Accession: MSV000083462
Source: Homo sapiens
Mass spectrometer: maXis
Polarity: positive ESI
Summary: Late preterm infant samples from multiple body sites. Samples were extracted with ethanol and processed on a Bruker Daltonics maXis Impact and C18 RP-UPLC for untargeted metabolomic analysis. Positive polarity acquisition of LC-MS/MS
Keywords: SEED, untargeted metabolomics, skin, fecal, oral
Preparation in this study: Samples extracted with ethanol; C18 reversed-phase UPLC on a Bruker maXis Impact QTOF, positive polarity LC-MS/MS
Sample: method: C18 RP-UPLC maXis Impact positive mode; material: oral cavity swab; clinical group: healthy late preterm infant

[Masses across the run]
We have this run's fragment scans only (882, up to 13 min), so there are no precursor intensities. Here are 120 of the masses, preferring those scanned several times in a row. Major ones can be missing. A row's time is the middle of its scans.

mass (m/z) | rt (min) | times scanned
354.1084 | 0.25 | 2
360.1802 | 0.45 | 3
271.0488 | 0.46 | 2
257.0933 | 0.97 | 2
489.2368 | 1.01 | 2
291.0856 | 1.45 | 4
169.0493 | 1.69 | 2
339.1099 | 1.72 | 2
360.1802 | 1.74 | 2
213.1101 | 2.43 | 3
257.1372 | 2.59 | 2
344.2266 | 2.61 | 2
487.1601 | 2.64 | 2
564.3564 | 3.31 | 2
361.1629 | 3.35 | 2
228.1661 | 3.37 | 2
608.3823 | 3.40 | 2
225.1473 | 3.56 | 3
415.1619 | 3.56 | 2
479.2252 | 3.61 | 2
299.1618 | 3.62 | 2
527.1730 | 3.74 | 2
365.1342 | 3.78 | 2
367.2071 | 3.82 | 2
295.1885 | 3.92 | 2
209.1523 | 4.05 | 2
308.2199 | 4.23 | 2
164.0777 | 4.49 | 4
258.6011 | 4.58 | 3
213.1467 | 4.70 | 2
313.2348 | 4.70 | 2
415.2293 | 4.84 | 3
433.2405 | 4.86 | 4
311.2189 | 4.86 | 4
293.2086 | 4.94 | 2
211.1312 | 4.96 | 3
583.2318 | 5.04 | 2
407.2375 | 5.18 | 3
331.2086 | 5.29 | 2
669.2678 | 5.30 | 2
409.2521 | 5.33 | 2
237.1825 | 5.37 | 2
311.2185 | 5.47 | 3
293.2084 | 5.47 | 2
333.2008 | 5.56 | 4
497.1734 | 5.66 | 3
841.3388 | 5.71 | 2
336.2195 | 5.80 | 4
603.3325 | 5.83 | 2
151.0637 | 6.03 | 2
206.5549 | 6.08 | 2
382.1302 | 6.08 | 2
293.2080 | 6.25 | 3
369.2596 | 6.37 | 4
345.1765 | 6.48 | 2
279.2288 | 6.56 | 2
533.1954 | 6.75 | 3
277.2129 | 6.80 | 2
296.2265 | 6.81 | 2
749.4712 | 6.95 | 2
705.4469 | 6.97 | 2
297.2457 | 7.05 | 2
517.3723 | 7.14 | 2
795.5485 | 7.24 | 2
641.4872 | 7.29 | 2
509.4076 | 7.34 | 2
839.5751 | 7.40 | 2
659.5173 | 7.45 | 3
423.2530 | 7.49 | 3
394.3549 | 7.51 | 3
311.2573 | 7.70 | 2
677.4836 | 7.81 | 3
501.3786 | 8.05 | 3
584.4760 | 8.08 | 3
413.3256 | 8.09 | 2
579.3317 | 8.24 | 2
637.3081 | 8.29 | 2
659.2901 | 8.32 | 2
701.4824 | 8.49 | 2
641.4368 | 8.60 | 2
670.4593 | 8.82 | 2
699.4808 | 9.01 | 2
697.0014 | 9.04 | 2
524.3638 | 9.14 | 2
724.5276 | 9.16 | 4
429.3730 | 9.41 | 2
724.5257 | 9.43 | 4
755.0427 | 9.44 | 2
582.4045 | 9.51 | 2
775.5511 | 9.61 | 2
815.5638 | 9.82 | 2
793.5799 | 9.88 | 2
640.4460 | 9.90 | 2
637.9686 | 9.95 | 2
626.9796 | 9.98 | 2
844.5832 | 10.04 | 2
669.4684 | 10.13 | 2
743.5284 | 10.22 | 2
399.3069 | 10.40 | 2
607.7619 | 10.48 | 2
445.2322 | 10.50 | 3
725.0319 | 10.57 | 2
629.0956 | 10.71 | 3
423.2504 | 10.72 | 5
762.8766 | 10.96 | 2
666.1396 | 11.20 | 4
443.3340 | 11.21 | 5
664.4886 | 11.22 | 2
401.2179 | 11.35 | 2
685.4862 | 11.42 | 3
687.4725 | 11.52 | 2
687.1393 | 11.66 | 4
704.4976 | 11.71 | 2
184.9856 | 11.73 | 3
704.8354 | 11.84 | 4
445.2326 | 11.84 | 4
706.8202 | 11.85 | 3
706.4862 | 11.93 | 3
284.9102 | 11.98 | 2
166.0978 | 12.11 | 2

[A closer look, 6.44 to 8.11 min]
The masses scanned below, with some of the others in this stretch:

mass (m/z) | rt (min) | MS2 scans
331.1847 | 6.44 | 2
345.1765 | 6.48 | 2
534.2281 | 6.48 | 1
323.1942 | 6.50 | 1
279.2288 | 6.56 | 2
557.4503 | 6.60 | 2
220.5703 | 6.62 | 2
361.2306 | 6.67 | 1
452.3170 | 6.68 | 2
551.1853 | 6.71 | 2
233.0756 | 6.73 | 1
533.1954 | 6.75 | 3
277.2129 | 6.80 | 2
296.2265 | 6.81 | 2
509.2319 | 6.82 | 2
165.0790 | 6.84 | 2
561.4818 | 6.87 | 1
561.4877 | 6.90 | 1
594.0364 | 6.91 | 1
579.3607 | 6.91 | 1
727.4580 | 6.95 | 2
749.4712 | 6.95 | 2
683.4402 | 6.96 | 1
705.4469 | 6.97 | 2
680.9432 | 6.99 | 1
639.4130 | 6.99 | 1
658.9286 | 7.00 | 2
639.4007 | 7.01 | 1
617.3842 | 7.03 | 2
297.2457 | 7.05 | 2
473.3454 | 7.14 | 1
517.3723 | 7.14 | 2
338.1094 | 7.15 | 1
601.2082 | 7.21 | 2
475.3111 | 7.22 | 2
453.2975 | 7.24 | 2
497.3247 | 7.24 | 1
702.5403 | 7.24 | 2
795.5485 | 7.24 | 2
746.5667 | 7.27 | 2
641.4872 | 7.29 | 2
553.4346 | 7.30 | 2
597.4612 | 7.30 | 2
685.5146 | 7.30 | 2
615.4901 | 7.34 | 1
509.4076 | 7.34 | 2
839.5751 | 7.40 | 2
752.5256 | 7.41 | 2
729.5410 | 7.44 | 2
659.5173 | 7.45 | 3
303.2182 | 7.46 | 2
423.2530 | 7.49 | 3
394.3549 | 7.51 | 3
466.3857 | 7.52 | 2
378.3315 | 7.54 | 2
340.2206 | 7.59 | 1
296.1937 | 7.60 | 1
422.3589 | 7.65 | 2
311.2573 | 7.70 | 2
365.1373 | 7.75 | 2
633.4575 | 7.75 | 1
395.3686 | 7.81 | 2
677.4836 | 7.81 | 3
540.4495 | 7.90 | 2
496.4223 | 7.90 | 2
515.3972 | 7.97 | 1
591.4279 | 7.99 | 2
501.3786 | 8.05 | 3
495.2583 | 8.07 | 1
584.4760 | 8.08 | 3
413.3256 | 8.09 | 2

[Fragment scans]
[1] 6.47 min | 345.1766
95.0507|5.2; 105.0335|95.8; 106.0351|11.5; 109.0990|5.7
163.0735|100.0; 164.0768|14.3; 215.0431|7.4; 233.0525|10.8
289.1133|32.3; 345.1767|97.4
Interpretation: Best ion formula, uncertain: C15H31NaO5P+. Likely class: Organic phosphonic acids and derivatives. A better scan would help confirm this.
Structure candidates for C15H31O5P [M+Na]+, most likely first: butyl 3-dibutoxyphosphorylpropanoate, CCCCOC(=O)CCP(=O)(OCCCC)OCCCC, p=0.29; butyl 2-dibutoxyphosphorylpropanoate, CCCCOC(=O)C(C)P(=O)(OCCCC)OCCCC, p=0.04; not listed, p=0.67
Peak formulas, by exact mass: 345.1767: precursor; 233.0525: C7H15NaO5P+ loss of C8H16; 215.0431: C7H13NaO4P+ loss of C8H18O; 105.0335: C7H5O+; 95.0507: C6H7O+

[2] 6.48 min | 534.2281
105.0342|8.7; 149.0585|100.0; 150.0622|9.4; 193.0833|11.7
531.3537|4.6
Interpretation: Likely formula C27H32O10 ([M+NH4]+, ion C27H36NO10+). A better scan would help confirm this.
Structure candidates for C27H32O10 [M+NH4]+, most likely first: O=C(CCCC(=O)OCCOCCOC(=O)c1ccccc1)OCCOCCOC(=O)c1ccccc1 (in silico), p=0.12; not listed, p=0.88
Peak formulas, by exact mass: 149.0585: C9H9O2+; 105.0342: C7H5O+

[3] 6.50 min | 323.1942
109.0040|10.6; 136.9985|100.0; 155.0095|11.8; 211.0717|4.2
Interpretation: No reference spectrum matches. Tentative formulas, best first: C17H27N2O4+ 0.11.

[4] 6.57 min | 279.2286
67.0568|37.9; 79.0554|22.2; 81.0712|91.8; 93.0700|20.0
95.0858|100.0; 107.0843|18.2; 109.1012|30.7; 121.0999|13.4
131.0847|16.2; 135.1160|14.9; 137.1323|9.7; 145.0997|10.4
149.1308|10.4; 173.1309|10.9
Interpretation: Composition C18H31O2+; not identified further. Likely class: Fatty Acyls. A better scan would help confirm this.
Peak formulas, by exact mass: 149.1308: C11H17+ loss of C7H14O2; 145.0997: C11H13+; 137.1323: C10H17+ loss of C8H14O2; 135.1160: C10H15+ loss of C8H16O2; 131.0847: C10H11+; 121.0999: C9H13+ loss of C9H18O2; 109.1012: C8H13+ loss of C10H18O2; 107.0843: C8H11+ loss of C10H20O2; 95.0858: C7H11+ loss of C11H20O2; 93.0700: C7H9+ loss of C11H22O2; 81.0712: C6H9+ loss of C12H22O2; 79.0554: C6H7+

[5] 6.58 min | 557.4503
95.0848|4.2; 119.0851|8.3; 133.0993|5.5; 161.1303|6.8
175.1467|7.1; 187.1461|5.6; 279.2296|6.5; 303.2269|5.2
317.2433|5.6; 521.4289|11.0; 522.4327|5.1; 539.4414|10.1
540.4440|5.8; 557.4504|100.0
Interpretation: Best ion formula, uncertain: C36H61O4+.
Peak formulas, by exact mass: 557.4504: precursor; 539.4414: C36H59O3+ loss of H2O; 279.2296: C18H31O2+; 187.1461: C14H19+; 175.1467: C13H19+; 133.0993: C10H13+; 119.0851: C9H11+; 95.0848: C7H11+

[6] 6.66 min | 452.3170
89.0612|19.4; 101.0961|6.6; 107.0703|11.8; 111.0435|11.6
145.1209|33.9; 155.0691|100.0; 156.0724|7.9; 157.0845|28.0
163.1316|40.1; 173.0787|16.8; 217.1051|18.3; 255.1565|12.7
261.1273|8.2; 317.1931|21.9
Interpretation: Tentatively Bis[2-(2-butoxyethoxy)ethyl] hexandioate, CCCCOCCOCCOC(=O)CCCCC(=O)OCCOCCOCCCC (C22H42O8, [M+NH4]+).
Structure candidates for C22H42O8 [M+NH4]+, most likely first: Bis[2-(2-butoxyethoxy)ethyl] hexandioate, CCCCOCCOCCOC(=O)CCCCC(=O)OCCOCCOCCCC, p=0.67; bis[2-[2-(2-methylpropoxy)ethoxy]ethyl] hexanedioate, CC(C)COCCOCCOC(=O)CCCCC(=O)OCCOCCOCC(C)C, p=0.05; not listed, p=0.28
Peak formulas, by exact mass: 217.1051: C10H17O5+; 163.1316: C8H19O3+; 157.0845: C8H13O3+; 155.0691: C8H11O3+; 145.1209: C8H17O2+; 111.0435: C6H7O2+; 107.0703: C4H11O3+; 101.0961: C6H13O+; 89.0612: C4H9O2+

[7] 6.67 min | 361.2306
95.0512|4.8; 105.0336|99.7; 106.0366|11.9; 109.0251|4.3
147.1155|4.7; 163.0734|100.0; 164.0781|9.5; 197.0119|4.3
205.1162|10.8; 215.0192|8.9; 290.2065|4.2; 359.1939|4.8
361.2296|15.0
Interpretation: Best ion formula, uncertain: C20H34NaO4+.
Peak formulas, by exact mass: 109.0251: C4H6NaO2+; 105.0336: C7H5O+

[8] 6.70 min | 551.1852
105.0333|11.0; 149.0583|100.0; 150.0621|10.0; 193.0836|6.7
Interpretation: Composition C30H31O10+; not identified further. Likely class: Benzene and substituted derivatives. A better scan would help confirm this.
Peak formulas, by exact mass: 149.0583: C9H9O2+; 105.0333: C7H5O+

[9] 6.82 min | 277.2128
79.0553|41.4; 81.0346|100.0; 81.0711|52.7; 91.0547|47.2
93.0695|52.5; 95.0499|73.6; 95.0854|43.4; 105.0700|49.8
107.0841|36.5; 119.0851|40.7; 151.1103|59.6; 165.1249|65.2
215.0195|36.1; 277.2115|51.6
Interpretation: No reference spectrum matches. Tentative formulas, best first: C13H29N2O4+ 0.19. By mass alone: 81.0711 C6H9+.

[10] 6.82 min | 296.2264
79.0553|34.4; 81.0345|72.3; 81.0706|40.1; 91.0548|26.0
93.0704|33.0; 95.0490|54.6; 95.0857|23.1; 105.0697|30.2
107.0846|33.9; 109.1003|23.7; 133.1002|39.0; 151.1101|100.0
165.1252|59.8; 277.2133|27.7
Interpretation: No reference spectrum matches. Formula: undetermined. By mass alone: 93.0704 C7H9+, 81.0706 C6H9+, 79.0553 C6H7+.

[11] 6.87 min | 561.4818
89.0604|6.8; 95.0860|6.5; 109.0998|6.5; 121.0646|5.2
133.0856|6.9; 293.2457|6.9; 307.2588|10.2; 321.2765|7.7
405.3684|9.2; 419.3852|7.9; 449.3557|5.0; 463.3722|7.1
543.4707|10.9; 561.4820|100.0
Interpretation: Composition C36H65O4+; not identified further. A better scan would help confirm this.
Peak formulas, by exact mass: 561.4820: precursor; 419.3852: C28H51O2+ loss of C8H14O2; 405.3684: C27H49O2+ loss of C9H16O2; 321.2765: C21H37O2+; 293.2457: C19H33O2+; 121.0646: C8H9O+; 109.0998: C8H13+; 95.0860: C7H11+

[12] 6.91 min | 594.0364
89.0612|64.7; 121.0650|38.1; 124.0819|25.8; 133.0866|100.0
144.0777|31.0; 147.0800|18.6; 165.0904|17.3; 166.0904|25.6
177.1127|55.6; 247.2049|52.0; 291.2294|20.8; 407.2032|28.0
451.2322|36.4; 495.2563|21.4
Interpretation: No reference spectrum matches. Formula: undetermined. By mass alone: 89.0612 C4H9O2+. Possible markers: 89.0612 (polyethylene glycol unit).

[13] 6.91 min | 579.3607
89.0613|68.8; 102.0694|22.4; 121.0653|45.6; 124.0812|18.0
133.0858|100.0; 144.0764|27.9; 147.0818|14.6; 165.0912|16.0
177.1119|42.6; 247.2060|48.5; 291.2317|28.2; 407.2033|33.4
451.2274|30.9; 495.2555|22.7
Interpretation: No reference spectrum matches. Formula: undetermined. By mass alone: 89.0613 C4H9O2+. Possible markers: 89.0613 (polyethylene glycol unit).

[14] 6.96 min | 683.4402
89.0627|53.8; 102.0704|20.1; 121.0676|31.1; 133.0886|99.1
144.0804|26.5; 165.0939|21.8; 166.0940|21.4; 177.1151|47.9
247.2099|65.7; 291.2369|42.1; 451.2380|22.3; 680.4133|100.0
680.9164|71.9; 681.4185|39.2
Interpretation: Best ion formula, uncertain: C35H64NaO11+. A better scan would help confirm this.

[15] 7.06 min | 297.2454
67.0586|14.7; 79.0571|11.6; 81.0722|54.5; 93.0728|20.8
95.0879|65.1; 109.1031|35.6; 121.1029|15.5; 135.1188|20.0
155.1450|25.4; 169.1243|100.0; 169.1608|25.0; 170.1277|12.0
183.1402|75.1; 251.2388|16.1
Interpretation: Composition C18H33O3+; not identified further. A better scan would help confirm this. Much of the strong signal is not assigned to this ion.

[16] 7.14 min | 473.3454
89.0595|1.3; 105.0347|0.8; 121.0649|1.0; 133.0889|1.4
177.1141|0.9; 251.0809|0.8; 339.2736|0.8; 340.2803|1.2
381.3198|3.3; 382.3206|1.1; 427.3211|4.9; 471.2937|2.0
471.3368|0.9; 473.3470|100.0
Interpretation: Best ion formula, uncertain: C26H49O7+. A better scan would help confirm this.

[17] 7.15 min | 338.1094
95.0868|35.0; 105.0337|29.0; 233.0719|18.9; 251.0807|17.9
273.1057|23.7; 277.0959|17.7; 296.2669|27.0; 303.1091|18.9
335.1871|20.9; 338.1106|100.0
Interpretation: Best ion formula, uncertain: C18H18NaO5+. The selected precursor is its M+1 isotope peak.

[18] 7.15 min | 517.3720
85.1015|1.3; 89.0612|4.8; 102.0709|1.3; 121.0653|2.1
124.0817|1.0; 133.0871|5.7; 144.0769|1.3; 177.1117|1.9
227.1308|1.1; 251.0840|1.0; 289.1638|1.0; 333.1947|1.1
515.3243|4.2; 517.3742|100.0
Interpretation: Tentatively Dodecylheptaglycol, CCCCCCCCCCCCOCCOCCOCCOCCOCCOCCOCCO or a related isomer (C26H54O8, [M+Na]+). A better scan would help confirm this.
Peak formulas, by exact mass: 517.3742: precursor; 289.1638: C12H26NaO6+; 177.1117: C8H17O4+; 133.0871: C6H13O3+; 121.0653: C8H9O+; 89.0612: C4H9O2+; 85.1015: C6H13+

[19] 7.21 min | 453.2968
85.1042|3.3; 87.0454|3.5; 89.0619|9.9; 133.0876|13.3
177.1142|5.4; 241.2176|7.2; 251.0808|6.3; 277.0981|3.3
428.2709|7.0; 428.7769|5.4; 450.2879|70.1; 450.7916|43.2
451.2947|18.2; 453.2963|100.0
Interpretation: Best ion formula, uncertain: C27H42NaO4+. This ion alone may not settle the call. Much of the strong signal is not assigned to this ion.

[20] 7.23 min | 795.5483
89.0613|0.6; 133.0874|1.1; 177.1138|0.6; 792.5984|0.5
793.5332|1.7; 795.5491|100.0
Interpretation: Likely formula C39H80O14 ([M+Na]+, ion C39H80NaO14+). This ion alone may not settle the call.
Peak formulas, by exact mass: 795.5491: precursor; 177.1138: C8H17O4+; 133.0874: C6H13O3+; 89.0613: C4H9O2+

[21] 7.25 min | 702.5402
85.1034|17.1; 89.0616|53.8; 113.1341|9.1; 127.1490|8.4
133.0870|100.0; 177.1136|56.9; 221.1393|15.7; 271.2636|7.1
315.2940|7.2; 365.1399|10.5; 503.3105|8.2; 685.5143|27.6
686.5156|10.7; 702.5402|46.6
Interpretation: Tentatively CCCCCCCCCCCCCOCCOCCOCCOCCOCCOCCOCCOCCOCCOCCOCCO or a related isomer (C35H72O12, [M+NH4]+). Likely class: Organooxygen compounds. A better scan would help confirm this.
Structure candidates for C35H72O12 [M+NH4]+, most likely first: CCCCCCCCCCCCCOCCOCCOCCOCCOCCOCCOCCOCCOCCOCCOCCO, p=0.37; CC(C)CCCCCCCCCCOCCOCCOCCOCCOCCOCCOCCOCCOCCOCCOCCO, p=0.06; not listed, p=0.57
Peak formulas, by exact mass: 702.5402: precursor; 685.5143: C35H73O12+ loss of NH3; 503.3105: C22H47O12+ loss of C13H29N; 271.2636: C17H35O2+; 221.1393: C10H21O5+; 177.1136: C8H17O4+; 133.0870: C6H13O3+; 127.1490: C9H19+; 113.1341: C8H17+; 89.0616: C4H9O2+

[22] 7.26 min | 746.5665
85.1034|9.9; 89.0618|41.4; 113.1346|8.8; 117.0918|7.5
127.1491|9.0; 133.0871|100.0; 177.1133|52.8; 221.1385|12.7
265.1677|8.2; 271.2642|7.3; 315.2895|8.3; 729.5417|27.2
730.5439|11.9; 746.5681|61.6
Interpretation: Likely formula C37H76O13 ([M+NH4]+, ion C37H80NO13+). A better scan would help confirm this.
Structure candidates for C37H76O13 [M+NH4]+, most likely first: CCCCCCCCCCCCCOCCOCCOCCOCCOCCOCCOCCOCCOCCOCCOCCOCCO, p=0.32; not listed, p=0.68
Peak formulas, by exact mass: 746.5681: precursor; 729.5417: C37H77O13+ loss of NH3; 315.2895: C19H39O3+; 271.2642: C17H35O2+; 221.1385: C10H21O5+; 177.1133: C8H17O4+; 133.0871: C6H13O3+; 127.1491: C9H19+; 117.0918: C6H13O2+

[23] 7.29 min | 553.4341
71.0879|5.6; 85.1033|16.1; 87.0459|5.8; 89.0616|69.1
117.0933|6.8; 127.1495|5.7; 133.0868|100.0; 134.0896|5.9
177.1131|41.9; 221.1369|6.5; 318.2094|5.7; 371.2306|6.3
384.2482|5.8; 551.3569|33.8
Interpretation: Likely formula C29H60O9 ([M+H]+, ion C29H61O9+). A better scan would help confirm this.
Structure candidates for C29H60O9 [M+H]+, most likely first: CCCCCCCCCCCCCOCCOCCOCCOCCOCCOCCOCCOCCO, p=0.19; not listed, p=0.81
Peak formulas, by exact mass: 371.2306: C16H35O9+ loss of C13H26; 221.1369: C10H21O5+; 177.1131: C8H17O4+; 133.0868: C6H13O3+; 127.1495: C9H19+; 89.0616: C4H9O2+; 87.0459: C4H7O2+

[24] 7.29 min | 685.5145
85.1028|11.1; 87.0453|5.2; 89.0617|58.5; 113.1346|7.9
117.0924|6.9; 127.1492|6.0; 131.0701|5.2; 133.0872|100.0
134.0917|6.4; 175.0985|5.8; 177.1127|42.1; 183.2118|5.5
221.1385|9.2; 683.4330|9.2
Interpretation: Appears at about the same time as scan 21, and the two masses fit one molecule, C35H72O12, as [M+NH4]+ there and [M+H]+ here. Tentatively CCCCCCCCCCCCCOCCOCCOCCOCCOCCOCCOCCOCCOCCOCCOCCO or a related isomer (C35H72O12, [M+H]+). Likely class: Organooxygen compounds.
Structure candidates for C35H72O12 [M+H]+, most likely first: CCCCCCCCCCCCCOCCOCCOCCOCCOCCOCCOCCOCCOCCOCCOCCO, p=0.42; CC(C)CCCCCCCCCCOCCOCCOCCOCCOCCOCCOCCOCCOCCOCCOCCO, p=0.05; not listed, p=0.53
Peak formulas, by exact mass: 221.1385: C10H21O5+; 183.2118: C13H27+; 177.1127: C8H17O4+; 175.0985: C8H15O4+; 133.0872: C6H13O3+; 131.0701: C6H11O3+; 127.1492: C9H19+; 117.0924: C6H13O2+; 87.0453: C4H7O2+; 85.1028: C6H13+

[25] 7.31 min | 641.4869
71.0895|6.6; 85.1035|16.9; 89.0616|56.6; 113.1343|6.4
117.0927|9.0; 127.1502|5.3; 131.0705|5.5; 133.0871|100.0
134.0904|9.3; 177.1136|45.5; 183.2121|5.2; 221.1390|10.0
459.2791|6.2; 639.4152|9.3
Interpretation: Tentatively C13-Alcohol-10-ethoxylate, CCCCCCCCCCCCCOCCOCCOCCOCCOCCOCCOCCOCCOCCOCCO or a related isomer (C33H68O11, [M+H]+). Likely class: Organooxygen compounds.
Structure candidates for C33H68O11 [M+H]+, most likely first: C13-Alcohol-10-ethoxylate, CCCCCCCCCCCCCOCCOCCOCCOCCOCCOCCOCCOCCOCCOCCO, p=0.34; CC(C)CCCCCCCCCCOCCOCCOCCOCCOCCOCCOCCOCCOCCOCCO, p=0.03; not listed, p=0.63
Peak formulas, by exact mass: 459.2791: C20H43O11+ loss of C13H26; 221.1390: C10H21O5+; 183.2121: C13H27+; 177.1136: C8H17O4+; 133.0871: C6H13O3+; 131.0705: C6H11O3+; 117.0927: C6H13O2+; 113.1343: C8H17+; 89.0616: C4H9O2+

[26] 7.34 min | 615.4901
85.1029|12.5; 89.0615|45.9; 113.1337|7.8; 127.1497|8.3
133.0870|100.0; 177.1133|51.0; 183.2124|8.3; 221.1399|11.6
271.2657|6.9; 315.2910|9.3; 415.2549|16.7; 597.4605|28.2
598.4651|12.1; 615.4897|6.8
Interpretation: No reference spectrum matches. Formula: undetermined. By mass alone: 127.1497 C9H19+, 113.1337 C8H17+, 89.0615 C4H9O2+, 85.1029 C6H13+. Possible markers: 89.0615 (polyethylene glycol unit).

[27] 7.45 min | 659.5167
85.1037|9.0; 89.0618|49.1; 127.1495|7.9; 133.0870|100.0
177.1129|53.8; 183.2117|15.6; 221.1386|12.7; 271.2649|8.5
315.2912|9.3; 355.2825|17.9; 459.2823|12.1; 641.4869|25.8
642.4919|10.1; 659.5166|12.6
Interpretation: Best ion formula, uncertain: C39H72NaO6+.
Peak formulas, by exact mass: 659.5166: precursor; 315.2912: C19H39O3+; 271.2649: C17H35O2+; 183.2117: C13H27+; 127.1495: C9H19+

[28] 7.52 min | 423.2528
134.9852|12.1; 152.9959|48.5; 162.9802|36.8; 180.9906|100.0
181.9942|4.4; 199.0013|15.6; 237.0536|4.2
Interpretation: Best ion formula, uncertain: C20H40O7P+. A better scan would help confirm this.
Structure candidates for C20H39O7P [M+H]+, most likely first: dibutyl 2-dibutoxyphosphorylbutanedioate, CCCCOC(=O)CC(C(=O)OCCCC)P(=O)(OCCCC)OCCCC, p=0.33; not listed, p=0.67
Peak formulas, by exact mass: 237.0536: C8H14O6P+ loss of C12H26O; 180.9906: C4H6O6P+; 162.9802: C4H4O5P+; 152.9959: C3H6O5P+; 134.9852: C3H4O4P+

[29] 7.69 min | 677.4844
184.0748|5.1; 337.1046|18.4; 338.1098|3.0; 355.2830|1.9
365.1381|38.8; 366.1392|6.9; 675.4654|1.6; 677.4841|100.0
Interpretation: Best ion formula, uncertain: C34H70NaO11+. This ion alone may not settle the call.

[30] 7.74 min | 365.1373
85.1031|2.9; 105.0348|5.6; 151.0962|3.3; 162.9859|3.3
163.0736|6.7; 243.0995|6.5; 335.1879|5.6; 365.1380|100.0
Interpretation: Likely formula C20H22O5 ([M+Na]+, ion C20H22NaO5+). A better scan would help confirm this.
Structure candidates for C20H22O5 [M+Na]+, most likely first: Di(propylene glycol) dibenzoate, CC(COCC(C)OC(=O)c1ccccc1)OC(=O)c1ccccc1, p=0.23; 2-(2-benzoyloxypropoxy)propyl benzoate, CC(COC(=O)c1ccccc1)OCC(C)OC(=O)c1ccccc1, p=0.16; 3-(3-benzoyloxypropoxy)propyl benzoate, O=C(OCCCOCCCOC(=O)c1ccccc1)c1ccccc1, p=0.12; 2-(1-benzoyloxypropan-2-yloxy)propyl benzoate, CC(COC(=O)c1ccccc1)OC(C)COC(=O)c1ccccc1, p=0.05; not listed, p=0.44
Peak formulas, by exact mass: 365.1380: precursor; 151.0962: C6H15O4+; 105.0348: C7H5O+; 85.1031: C6H13+

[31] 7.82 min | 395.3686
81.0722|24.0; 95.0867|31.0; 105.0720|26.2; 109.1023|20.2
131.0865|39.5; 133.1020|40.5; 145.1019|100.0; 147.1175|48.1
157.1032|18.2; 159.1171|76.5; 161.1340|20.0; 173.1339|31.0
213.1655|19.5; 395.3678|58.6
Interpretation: Likely formula C29H50O2 ([M+H-2H2O]+, ion C29H47+). Likely class: Steroids and steroid derivatives.
Peak formulas, by exact mass: 395.3678: precursor; 213.1655: C16H21+ loss of C13H26; 173.1339: C13H17+; 161.1340: C12H17+; 159.1171: C12H15+; 147.1175: C11H15+; 145.1019: C11H13+; 133.1020: C10H13+; 131.0865: C10H11+; 109.1023: C8H13+; 95.0867: C7H11+

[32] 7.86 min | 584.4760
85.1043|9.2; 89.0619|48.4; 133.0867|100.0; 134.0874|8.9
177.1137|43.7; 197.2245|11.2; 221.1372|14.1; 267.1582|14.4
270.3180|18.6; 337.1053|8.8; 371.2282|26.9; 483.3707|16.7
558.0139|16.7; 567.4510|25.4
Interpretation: Tentatively CCCCCCCCCCCCCCOCCOCCOCCOCCOCCOCCOCCOCCO or a related isomer (C30H62O9, [M+NH4]+). A better scan would help confirm this.
Peak formulas, by exact mass: 567.4510: C30H63O9+ loss of NH3; 371.2282: C16H35O9+; 270.3180: C18H40N+; 267.1582: C15H23O4+; 221.1372: C10H21O5+; 197.2245: C14H29+; 177.1137: C8H17O4+; 133.0867: C6H13O3+

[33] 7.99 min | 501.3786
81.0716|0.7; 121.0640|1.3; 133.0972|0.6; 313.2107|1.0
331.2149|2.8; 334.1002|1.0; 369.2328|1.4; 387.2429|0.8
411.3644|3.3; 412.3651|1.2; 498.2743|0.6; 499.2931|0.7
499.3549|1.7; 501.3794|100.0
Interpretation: Best ion formula, uncertain: C26H54NaO7+. This ion alone may not settle the call.

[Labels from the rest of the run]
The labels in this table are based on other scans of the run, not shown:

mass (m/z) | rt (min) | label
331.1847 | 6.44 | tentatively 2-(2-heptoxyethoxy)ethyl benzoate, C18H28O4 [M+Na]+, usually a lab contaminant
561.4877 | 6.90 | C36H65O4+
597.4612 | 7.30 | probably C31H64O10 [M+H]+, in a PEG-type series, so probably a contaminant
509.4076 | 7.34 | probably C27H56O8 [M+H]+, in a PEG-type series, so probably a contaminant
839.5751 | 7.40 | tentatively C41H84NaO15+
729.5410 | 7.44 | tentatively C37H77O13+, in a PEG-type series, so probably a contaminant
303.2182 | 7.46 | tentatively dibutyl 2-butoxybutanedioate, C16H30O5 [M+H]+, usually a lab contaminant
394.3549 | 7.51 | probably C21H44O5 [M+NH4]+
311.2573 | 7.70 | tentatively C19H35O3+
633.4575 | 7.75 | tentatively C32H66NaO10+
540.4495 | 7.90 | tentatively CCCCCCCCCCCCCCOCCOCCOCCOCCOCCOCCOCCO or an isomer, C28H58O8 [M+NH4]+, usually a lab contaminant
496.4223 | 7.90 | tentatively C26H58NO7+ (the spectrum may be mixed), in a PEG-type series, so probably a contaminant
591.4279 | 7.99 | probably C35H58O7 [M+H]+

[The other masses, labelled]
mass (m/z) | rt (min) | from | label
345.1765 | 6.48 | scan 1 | tentatively C15H31NaO5P+
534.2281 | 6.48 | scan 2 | probably C27H32O10 [M+NH4]+
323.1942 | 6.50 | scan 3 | no label
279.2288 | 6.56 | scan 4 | probably C18H31O2+
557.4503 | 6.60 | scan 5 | tentatively C36H61O4+
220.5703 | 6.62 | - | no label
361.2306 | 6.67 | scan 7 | tentatively C20H34NaO4+
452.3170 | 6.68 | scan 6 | tentatively Bis[2-(2-butoxyethoxy)ethyl] hexandioate, C22H42O8 [M+NH4]+, usually a lab contaminant
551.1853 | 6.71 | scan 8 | probably C30H31O10+
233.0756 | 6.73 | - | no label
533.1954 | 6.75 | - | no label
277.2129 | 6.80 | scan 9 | no label
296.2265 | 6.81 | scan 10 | no label
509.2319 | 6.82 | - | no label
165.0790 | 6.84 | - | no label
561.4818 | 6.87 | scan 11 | probably C36H65O4+
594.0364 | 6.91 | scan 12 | no label
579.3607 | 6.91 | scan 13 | no label
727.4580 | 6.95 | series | likely a PEG-type polymer or detergent, one of a series with steps of C2H4O
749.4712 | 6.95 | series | likely a PEG-type polymer or detergent, one of a series with steps of C2H4O
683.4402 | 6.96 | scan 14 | tentatively C35H64NaO11+
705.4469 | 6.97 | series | likely a PEG-type polymer or detergent, one of a series with steps of C2H4O
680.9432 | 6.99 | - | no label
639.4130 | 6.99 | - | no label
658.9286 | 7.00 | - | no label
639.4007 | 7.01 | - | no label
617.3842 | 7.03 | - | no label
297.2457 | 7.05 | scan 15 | probably C18H33O3+ (the spectrum may be mixed)
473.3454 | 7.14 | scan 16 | tentatively C26H49O7+
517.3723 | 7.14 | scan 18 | tentatively Dodecylheptaglycol or an isomer, C26H54O8 [M+Na]+, usually a lab contaminant
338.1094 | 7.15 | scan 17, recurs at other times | perhaps an isotope peak of C18H18NaO5+ (perhaps background, or a peak's tail)
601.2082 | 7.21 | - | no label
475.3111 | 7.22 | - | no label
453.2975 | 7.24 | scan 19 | tentatively C27H42NaO4+ (the spectrum may be mixed)
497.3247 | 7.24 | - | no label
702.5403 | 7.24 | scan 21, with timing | probably [M+NH4]+ of the molecule that gives 685.5146 (C35H72O12), usually a lab contaminant
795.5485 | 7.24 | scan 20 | probably C39H80O14 [M+Na]+
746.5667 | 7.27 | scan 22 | probably C37H76O13 [M+NH4]+
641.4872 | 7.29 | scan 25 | tentatively C13-Alcohol-10-ethoxylate or an isomer, C33H68O11 [M+H]+, usually a lab contaminant
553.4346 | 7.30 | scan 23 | probably C29H60O9 [M+H]+, in a PEG-type series, so probably a contaminant
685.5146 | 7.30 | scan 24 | tentatively CCCCCCCCCCCCCOCCOCCOCCOCCOCCOCCOCCOCCOCCOCCOCCO or an isomer, C35H72O12 [M+H]+, usually a lab contaminant
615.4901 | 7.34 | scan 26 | no label
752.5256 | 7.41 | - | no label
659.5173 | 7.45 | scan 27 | tentatively C39H72NaO6+
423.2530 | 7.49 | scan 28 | tentatively C20H40O7P+
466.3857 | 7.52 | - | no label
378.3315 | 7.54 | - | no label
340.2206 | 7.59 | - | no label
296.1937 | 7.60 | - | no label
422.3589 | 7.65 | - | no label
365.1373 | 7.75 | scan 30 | probably C20H22O5 [M+Na]+
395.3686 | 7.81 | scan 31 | probably C29H50O2 [M+H-2H2O]+
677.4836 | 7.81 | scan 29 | tentatively C34H70NaO11+
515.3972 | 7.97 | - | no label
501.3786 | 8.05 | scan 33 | tentatively C26H54NaO7+
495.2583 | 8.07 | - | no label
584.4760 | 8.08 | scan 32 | tentatively CCCCCCCCCCCCCCOCCOCCOCCOCCOCCOCCOCCOCCO or an isomer, C30H62O9 [M+NH4]+, usually a lab contaminant
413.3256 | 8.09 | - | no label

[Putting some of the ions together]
- At 7.30 min, 2 masses probably come from one molecule, tentatively CCCCCCCCCCCCCOCCOCCOCCOCCOCCOCCOCCOCCOCCOCCOCCO or an isomer (C35H72O12), usually a lab contaminant: 685.5146 [M+H]+ and 702.5403 [M+NH4]+.